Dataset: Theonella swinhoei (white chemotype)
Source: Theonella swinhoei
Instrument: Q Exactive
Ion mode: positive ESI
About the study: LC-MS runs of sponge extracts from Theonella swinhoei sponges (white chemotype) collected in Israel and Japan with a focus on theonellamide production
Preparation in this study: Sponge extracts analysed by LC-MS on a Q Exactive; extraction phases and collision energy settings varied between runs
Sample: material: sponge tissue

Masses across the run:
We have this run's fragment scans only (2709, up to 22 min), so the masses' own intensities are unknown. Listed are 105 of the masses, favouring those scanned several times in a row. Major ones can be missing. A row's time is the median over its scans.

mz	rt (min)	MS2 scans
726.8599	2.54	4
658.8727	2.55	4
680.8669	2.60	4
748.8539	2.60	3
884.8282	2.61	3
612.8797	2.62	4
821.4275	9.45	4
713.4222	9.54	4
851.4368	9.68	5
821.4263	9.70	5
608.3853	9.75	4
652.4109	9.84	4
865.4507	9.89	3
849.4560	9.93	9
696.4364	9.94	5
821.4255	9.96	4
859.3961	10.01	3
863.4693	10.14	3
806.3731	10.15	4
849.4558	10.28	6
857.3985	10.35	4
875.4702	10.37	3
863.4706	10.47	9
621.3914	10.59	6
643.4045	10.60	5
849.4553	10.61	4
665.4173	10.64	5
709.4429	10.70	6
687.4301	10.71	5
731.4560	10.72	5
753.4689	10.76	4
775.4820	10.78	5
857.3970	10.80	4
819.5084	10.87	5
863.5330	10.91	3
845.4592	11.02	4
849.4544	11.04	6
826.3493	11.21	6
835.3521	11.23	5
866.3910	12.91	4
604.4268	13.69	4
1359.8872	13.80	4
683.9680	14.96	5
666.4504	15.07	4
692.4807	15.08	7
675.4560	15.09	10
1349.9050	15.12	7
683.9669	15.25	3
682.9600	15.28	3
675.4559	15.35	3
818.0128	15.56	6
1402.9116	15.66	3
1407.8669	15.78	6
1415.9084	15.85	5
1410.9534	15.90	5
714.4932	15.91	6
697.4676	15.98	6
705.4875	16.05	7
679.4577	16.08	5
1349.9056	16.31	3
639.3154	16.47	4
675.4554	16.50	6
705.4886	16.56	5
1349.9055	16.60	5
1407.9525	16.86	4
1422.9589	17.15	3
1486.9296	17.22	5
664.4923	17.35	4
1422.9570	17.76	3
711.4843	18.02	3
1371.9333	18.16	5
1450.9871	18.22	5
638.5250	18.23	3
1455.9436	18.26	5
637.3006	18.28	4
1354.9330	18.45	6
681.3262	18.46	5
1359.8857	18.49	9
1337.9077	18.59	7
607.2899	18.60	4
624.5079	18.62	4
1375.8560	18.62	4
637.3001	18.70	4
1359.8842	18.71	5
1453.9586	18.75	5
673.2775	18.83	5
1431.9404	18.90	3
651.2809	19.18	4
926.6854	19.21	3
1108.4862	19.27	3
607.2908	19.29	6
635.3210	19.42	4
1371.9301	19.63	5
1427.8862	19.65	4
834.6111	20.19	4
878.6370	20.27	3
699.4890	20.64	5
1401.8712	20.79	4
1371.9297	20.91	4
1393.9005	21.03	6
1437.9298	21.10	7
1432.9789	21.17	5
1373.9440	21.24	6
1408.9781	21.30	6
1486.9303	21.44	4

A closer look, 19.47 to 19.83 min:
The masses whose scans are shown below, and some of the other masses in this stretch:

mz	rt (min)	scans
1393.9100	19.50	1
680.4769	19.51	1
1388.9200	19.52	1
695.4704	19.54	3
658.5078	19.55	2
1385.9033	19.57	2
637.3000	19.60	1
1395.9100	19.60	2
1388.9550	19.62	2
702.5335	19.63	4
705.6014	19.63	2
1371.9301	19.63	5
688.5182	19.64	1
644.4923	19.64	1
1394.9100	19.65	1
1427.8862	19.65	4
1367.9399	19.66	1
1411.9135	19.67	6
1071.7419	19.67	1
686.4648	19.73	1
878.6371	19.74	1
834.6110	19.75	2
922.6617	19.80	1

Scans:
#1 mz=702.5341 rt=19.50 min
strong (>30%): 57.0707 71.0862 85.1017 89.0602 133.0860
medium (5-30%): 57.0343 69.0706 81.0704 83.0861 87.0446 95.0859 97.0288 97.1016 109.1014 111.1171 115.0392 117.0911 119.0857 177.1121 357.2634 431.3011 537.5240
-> Likely formula C35H72O12 ([M+NH4]+, ion C35H76NO12+). This scan alone may not settle the call.
Possible structures for C35H72O12 [M+NH4]+ (probability):
CCCCCCCCCCCCCOCCOCCOCCOCCOCCOCCOCCOCCOCCOCCOCCO, p=23%
CC(C)CCCCCCCCCCOCCOCCOCCOCCOCCOCCOCCOCCOCCOCCOCCO, p=6%
something else, p=71%
Peaks:
357.2634 = C20H37O5+
177.1121 = C8H17O4+
133.0860 = C6H13O3+
119.0857 = C9H11+
117.0911 = C6H13O2+
115.0392 = C5H7O3+
111.1171 = C8H15+
109.1014 = C8H13+
97.1016 = C7H13+
97.0288 = C5H5O2+
95.0859 = C7H11+
89.0602 = C4H9O2+
87.0446 = C4H7O2+
85.1017 = C6H13+
83.0861 = C6H11+
81.0704 = C6H9+
71.0862 = C5H11+
69.0706 = C5H9+
57.0707 = C4H9+
57.0343 = C3H5O+

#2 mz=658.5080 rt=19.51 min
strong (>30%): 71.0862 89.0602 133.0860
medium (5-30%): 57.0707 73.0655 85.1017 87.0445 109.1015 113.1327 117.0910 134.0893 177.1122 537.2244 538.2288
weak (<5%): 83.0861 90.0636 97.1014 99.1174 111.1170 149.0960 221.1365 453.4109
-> [M+NH4]+ of C33H68O11; a weak lead is C13-Alcohol-10-ethoxylate, CCCCCCCCCCCCCOCCOCCOCCOCCOCCOCCOCCOCCOCCOCCO or something close to it. Class: Organooxygen compounds.
Possible structures for C33H68O11 [M+NH4]+ (probability):
C13-Alcohol-10-ethoxylate, CCCCCCCCCCCCCOCCOCCOCCOCCOCCOCCOCCOCCOCCOCCO, p=38%
CC(C)CCCCCCCCCCOCCOCCOCCOCCOCCOCCOCCOCCOCCOCCO, p=4%
something else, p=58%
Peaks:
177.1122 = C8H17O4+
133.0860 = C6H13O3+
117.0910 = C6H13O2+
113.1327 = C8H17+
109.1015 = C8H13+
99.1174 = C7H15+
89.0602 = C4H9O2+
87.0445 = C4H7O2+
85.1017 = C6H13+
73.0655 = C4H9O+
71.0862 = C5H11+
57.0707 = C4H9+

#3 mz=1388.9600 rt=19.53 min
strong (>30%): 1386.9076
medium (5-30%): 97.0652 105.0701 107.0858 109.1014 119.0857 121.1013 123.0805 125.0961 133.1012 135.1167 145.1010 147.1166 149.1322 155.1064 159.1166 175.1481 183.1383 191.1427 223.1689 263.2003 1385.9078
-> Tentative composition C78H134NO19+. This ion alone may not settle the call.

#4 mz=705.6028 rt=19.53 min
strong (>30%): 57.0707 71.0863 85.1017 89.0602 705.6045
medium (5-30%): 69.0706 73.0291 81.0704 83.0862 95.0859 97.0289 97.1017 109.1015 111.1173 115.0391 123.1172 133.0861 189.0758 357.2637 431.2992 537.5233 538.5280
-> Tentative composition C40H82NO8+. What was isolated is the M+1 isotope of that ion.

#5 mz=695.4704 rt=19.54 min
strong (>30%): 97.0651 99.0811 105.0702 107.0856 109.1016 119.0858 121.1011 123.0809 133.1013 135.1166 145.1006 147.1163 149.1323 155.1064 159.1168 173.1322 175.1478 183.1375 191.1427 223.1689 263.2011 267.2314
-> Low-mass fragments fit 159.1168 C12H15+, 133.1013 C10H13+, 123.0809 C8H11O+, 121.1011 C9H13+, 119.0858 C9H11+, 109.1016 C8H13+, 107.0856 C8H11+, 105.0702 C8H9+, 99.0811 C6H11O+, 97.0651 C6H9O+. Formula: undetermined. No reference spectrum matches.

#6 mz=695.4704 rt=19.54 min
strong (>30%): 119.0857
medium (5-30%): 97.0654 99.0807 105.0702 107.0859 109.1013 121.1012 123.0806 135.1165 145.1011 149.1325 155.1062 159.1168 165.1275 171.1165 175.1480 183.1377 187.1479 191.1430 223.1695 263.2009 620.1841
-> Low-mass fragments fit 159.1168 C12H15+, 149.1325 C11H17+, 145.1011 C11H13+, 121.1012 C9H13+, 119.0857 C9H11+, 109.1013 C8H13+, 107.0859 C8H11+, 105.0702 C8H9+, 99.0807 C6H11O+, 97.0654 C6H9O+. Formula: undetermined. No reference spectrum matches.

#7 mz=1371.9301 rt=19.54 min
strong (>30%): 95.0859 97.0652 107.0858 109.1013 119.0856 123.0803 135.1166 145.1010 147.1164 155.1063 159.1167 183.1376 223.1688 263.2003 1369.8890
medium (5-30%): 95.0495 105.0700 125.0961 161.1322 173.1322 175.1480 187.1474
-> Tentative composition C78H131O19+. This ion alone may not settle the call.
Peaks:
175.1480 = C13H19+
161.1322 = C12H17+
159.1167 = C12H15+
155.1063 = C9H15O2+
147.1164 = C11H15+
145.1010 = C11H13+
135.1166 = C10H15+
125.0961 = C8H13O+
123.0803 = C8H11O+
119.0856 = C9H11+
109.1013 = C8H13+
107.0858 = C8H11+
105.0700 = C8H9+
97.0652 = C6H9O+
95.0859 = C7H11+
95.0495 = C6H7O+

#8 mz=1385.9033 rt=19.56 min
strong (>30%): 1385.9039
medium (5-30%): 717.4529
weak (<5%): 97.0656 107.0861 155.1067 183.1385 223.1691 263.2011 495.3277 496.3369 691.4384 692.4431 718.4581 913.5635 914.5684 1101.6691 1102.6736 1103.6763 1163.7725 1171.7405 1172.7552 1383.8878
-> Likely formula C76H130O20 ([M+Na]+, ion C76H130NaO20+).

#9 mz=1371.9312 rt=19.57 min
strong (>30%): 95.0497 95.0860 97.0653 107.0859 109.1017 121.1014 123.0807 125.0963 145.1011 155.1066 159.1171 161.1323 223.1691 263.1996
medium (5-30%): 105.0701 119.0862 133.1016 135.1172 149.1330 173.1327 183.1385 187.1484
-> Tentative composition C78H131O19+. This ion alone may not settle the call.
Peaks:
187.1484 = C14H19+
183.1385 = C11H19O2+
173.1327 = C13H17+
161.1323 = C12H17+
159.1171 = C12H15+
155.1066 = C9H15O2+
149.1330 = C11H17+
145.1011 = C11H13+
135.1172 = C10H15+
133.1016 = C10H13+
125.0963 = C8H13O+
123.0807 = C8H11O+
121.1014 = C9H13+
119.0862 = C9H11+
109.1017 = C8H13+
107.0859 = C8H11+
105.0701 = C8H9+
97.0653 = C6H9O+
95.0860 = C7H11+
95.0497 = C6H7O+

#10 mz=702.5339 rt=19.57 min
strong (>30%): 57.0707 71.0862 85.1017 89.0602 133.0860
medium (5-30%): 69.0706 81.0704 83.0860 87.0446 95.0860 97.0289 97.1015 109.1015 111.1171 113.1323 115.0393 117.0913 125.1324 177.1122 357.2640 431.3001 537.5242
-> Likely formula C35H72O12 ([M+NH4]+, ion C35H76NO12+). Class: Organooxygen compounds.
Peaks:
357.2640 = C20H37O5+
177.1122 = C8H17O4+
133.0860 = C6H13O3+
125.1324 = C9H17+
117.0913 = C6H13O2+
115.0393 = C5H7O3+
113.1323 = C8H17+
111.1171 = C8H15+
109.1015 = C8H13+
97.1015 = C7H13+
97.0289 = C5H5O2+
95.0860 = C7H11+
89.0602 = C4H9O2+
87.0446 = C4H7O2+
85.1017 = C6H13+
83.0860 = C6H11+
81.0704 = C6H9+
71.0862 = C5H11+
69.0706 = C5H9+
57.0707 = C4H9+

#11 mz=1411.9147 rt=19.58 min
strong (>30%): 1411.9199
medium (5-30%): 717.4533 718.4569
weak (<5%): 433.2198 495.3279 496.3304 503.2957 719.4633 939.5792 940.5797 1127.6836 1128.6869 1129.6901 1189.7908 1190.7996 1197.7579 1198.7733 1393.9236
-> Tentative composition C78H132NaO20+.

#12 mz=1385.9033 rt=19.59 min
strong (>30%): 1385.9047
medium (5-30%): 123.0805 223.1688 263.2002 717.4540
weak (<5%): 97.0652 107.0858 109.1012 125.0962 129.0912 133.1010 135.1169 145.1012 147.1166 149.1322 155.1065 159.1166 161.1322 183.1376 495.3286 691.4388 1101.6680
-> Tentative composition C76H130NaO20+.
Possible structures for C76H130O20 [M+Na]+ (probability):
hurghadolide A, COC1CC(C)OC(CCC(C)C(O)C(C)C2OC(=O)C=CC(C)=CCC(O)CC3C=CCC(CC(OC)C(C)C(O)CC(O)C(C)C(C(C)C(O)C(C)CCC4CC(OC)CC(C)O4)OC(=O)C(C)=CCC(O)CC4C=CCC(CC(OC)C(C)C(O)CC(O)C2C)O4)O3)C1, p=11%
something else, p=89%
Peaks:
1385.9047 = precursor
495.3286 = C35H43O2+
263.2002 = C15H28NaO2+
161.1322 = C12H17+
159.1166 = C12H15+
155.1065 = C9H15O2+
149.1322 = C11H17+
147.1166 = C11H15+
145.1012 = C11H13+
135.1169 = C10H15+
133.1010 = C10H13+
129.0912 = C7H13O2+
125.0962 = C8H13O+
123.0805 = C8H11O+
109.1012 = C8H13+
107.0858 = C8H11+
97.0652 = C6H9O+

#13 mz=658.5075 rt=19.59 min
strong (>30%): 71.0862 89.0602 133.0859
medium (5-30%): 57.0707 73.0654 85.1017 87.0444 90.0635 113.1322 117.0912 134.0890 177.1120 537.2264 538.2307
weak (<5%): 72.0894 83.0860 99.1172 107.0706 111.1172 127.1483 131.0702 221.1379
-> [M+NH4]+ of C33H68O11; a weak lead is C13-Alcohol-10-ethoxylate, CCCCCCCCCCCCCOCCOCCOCCOCCOCCOCCOCCOCCOCCOCCO or something close to it. Class: Organooxygen compounds.
Possible structures for C33H68O11 [M+NH4]+ (probability):
C13-Alcohol-10-ethoxylate, CCCCCCCCCCCCCOCCOCCOCCOCCOCCOCCOCCOCCOCCOCCO, p=38%
CC(C)CCCCCCCCCCOCCOCCOCCOCCOCCOCCOCCOCCOCCOCCO, p=4%
something else, p=58%
Peaks:
177.1120 = C8H17O4+
133.0859 = C6H13O3+
117.0912 = C6H13O2+
113.1322 = C8H17+
99.1172 = C7H15+
89.0602 = C4H9O2+
87.0444 = C4H7O2+
85.1017 = C6H13+
73.0654 = C4H9O+
71.0862 = C5H11+
57.0707 = C4H9+

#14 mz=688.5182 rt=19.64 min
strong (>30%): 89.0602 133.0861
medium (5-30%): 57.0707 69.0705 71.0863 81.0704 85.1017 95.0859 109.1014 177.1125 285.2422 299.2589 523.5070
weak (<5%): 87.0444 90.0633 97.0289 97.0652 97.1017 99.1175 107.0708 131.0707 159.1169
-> Likely formula C34H70O12 ([M+NH4]+, ion C34H74NO12+). Class: Organooxygen compounds.
Possible structures for C34H70O12 [M+NH4]+ (probability):
CCCCCCCCCCCCOCCOCCOCCOCCOCCOCCOCCOCCOCCOCCOCCO, p=50%
something else, p=50%
Peaks:
299.2589 = C18H35O3+
177.1125 = C8H17O4+
159.1169 = C12H15+
133.0861 = C6H13O3+
109.1014 = C8H13+
97.1017 = C7H13+
95.0859 = C7H11+
89.0602 = C4H9O2+
87.0444 = C4H7O2+
85.1017 = C6H13+
81.0704 = C6H9+
71.0863 = C5H11+
69.0705 = C5H9+
57.0707 = C4H9+

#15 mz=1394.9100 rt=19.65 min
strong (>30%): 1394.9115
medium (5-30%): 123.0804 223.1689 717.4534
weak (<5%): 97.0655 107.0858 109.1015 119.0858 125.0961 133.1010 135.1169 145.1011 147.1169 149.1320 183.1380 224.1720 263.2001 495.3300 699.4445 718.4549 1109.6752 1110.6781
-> Low-mass fragments fit 147.1169 C11H15+, 145.1011 C11H13+, 135.1169 C10H15+, 133.1010 C10H13+, 119.0858 C9H11+, 109.1015 C8H13+, 107.0858 C8H11+, 97.0655 C6H9O+. Formula: undetermined. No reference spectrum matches.

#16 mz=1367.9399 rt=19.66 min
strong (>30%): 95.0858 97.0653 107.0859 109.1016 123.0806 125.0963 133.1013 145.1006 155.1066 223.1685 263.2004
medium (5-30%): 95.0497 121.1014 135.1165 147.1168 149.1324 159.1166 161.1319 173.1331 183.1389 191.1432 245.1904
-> Low-mass fragments fit 173.1331 C13H17+, 149.1324 C11H17+, 147.1168 C11H15+, 133.1013 C10H13+, 121.1014 C9H13+, 109.1016 C8H13+, 107.0859 C8H11+, 97.0653 C6H9O+, 95.0858 C7H11+, 95.0497 C6H7O+. Formula: undetermined. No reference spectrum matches.

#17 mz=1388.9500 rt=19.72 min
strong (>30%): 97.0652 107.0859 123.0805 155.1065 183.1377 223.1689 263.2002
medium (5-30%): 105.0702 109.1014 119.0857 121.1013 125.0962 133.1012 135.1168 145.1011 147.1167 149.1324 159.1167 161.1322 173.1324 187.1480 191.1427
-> Tentative composition C78H134NO19+. This ion alone may not settle the call.
Peaks:
187.1480 = C14H19+
183.1377 = C11H19O2+
173.1324 = C13H17+
161.1322 = C12H17+
159.1167 = C12H15+
155.1065 = C9H15O2+
149.1324 = C11H17+
147.1167 = C11H15+
145.1011 = C11H13+
135.1168 = C10H15+
133.1012 = C10H13+
125.0962 = C8H13O+
123.0805 = C8H11O+
121.1013 = C9H13+
119.0857 = C9H11+
109.1014 = C8H13+
107.0859 = C8H11+
105.0702 = C8H9+
97.0652 = C6H9O+

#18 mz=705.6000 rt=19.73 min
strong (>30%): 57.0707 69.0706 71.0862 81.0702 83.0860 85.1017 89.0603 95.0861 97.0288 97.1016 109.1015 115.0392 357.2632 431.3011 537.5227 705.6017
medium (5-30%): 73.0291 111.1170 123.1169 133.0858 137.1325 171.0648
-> Low-mass fragments fit 137.1325 C10H17+, 123.1169 C9H15+, 115.0392 C5H7O3+, 111.1170 C8H15+, 109.1015 C8H13+, 97.1016 C7H13+, 97.0288 C5H5O2+, 95.0861 C7H11+, 89.0603 C4H9O2+, 85.1017 C6H13+, 83.0860 C6H11+, 81.0702 C6H9+, 73.0291 C3H5O2+, 71.0862 C5H11+, 69.0706 C5H9+, 57.0707 C4H9+. Formula: undetermined. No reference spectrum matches.

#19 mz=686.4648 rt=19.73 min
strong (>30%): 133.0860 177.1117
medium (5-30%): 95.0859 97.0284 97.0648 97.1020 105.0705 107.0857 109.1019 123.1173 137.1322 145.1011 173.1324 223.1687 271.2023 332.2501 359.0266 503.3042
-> Low-mass fragments fit 173.1324 C13H17+, 145.1011 C11H13+, 123.1173 C9H15+, 109.1019 C8H13+, 107.0857 C8H11+, 105.0705 C8H9+, 97.1020 C7H13+, 95.0859 C7H11+. Formula: undetermined. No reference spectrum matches.

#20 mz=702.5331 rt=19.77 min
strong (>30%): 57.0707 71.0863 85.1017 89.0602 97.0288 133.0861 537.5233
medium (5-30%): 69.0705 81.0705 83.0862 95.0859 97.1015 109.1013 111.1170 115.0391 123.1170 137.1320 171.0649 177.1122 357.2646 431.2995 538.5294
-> Likely formula C35H72O12 ([M+NH4]+, ion C35H76NO12+). This scan alone may not settle the call.
Possible structures for C35H72O12 [M+NH4]+ (probability):
CCCCCCCCCCCCCOCCOCCOCCOCCOCCOCCOCCOCCOCCOCCOCCO, p=23%
CC(C)CCCCCCCCCCOCCOCCOCCOCCOCCOCCOCCOCCOCCOCCOCCO, p=6%
something else, p=71%
Peaks:
357.2646 = C20H37O5+
177.1122 = C8H17O4+
171.0649 = C8H11O4+
133.0861 = C6H13O3+
123.1170 = C9H15+
115.0391 = C5H7O3+
111.1170 = C8H15+
109.1013 = C8H13+
97.1015 = C7H13+
97.0288 = C5H5O2+
95.0859 = C7H11+
89.0602 = C4H9O2+
85.1017 = C6H13+
83.0862 = C6H11+
81.0705 = C6H9+
71.0863 = C5H11+
69.0705 = C5H9+
57.0707 = C4H9+

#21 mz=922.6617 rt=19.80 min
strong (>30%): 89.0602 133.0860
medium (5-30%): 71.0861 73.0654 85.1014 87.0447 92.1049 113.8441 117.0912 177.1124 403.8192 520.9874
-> Likely formula C45H92O17 ([M+NH4]+, ion C45H96NO17+).
Possible structures for C45H92O17 [M+NH4]+ (probability):
CCCCCCCCCCCCCOCCOCCOCCOCCOCCOCCOCCOCCOCCOCCOCCOCCOCCOCCOCCOCCO, p=41%
CC(C)CCCCCCCCCCOCCOCCOCCOCCOCCOCCOCCOCCOCCOCCOCCOCCOCCOCCOCCOCCO, p=3%
something else, p=56%
Peaks:
177.1124 = C8H17O4+
133.0860 = C6H13O3+
117.0912 = C6H13O2+
89.0602 = C4H9O2+
87.0447 = C4H7O2+
85.1014 = C6H13+
73.0654 = C4H9O+
71.0861 = C5H11+

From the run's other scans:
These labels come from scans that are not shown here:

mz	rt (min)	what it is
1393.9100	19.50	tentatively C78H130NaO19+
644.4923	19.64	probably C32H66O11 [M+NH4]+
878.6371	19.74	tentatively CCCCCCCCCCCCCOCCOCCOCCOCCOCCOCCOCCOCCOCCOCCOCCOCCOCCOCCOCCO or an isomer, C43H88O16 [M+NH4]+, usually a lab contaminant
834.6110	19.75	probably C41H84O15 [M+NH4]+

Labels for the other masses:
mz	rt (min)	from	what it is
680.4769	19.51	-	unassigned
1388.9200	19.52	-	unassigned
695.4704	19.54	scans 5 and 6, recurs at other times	unassigned (perhaps background, or a peak's tail)
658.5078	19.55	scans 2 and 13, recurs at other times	tentatively C13-Alcohol-10-ethoxylate or an isomer, C33H68O11 [M+NH4]+, usually a lab contaminant (perhaps background, or a peak's tail)
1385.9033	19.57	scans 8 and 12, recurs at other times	probably C76H130O20 [M+Na]+ (perhaps background, or a peak's tail)
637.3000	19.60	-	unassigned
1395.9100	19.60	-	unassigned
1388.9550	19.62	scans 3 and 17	tentatively C78H134NO19+
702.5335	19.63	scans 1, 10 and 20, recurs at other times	probably C35H72O12 [M+NH4]+ (perhaps background, or a peak's tail)
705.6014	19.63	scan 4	perhaps an isotope peak of C40H82NO8+
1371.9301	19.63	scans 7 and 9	tentatively C78H131O19+
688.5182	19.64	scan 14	probably C34H70O12 [M+NH4]+
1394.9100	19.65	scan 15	unassigned
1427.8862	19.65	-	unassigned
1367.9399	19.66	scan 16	unassigned
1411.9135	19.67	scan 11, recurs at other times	tentatively C78H132NaO20+ (perhaps background, or a peak's tail)
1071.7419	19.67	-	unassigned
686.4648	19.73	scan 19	unassigned
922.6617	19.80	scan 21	probably C45H92O17 [M+NH4]+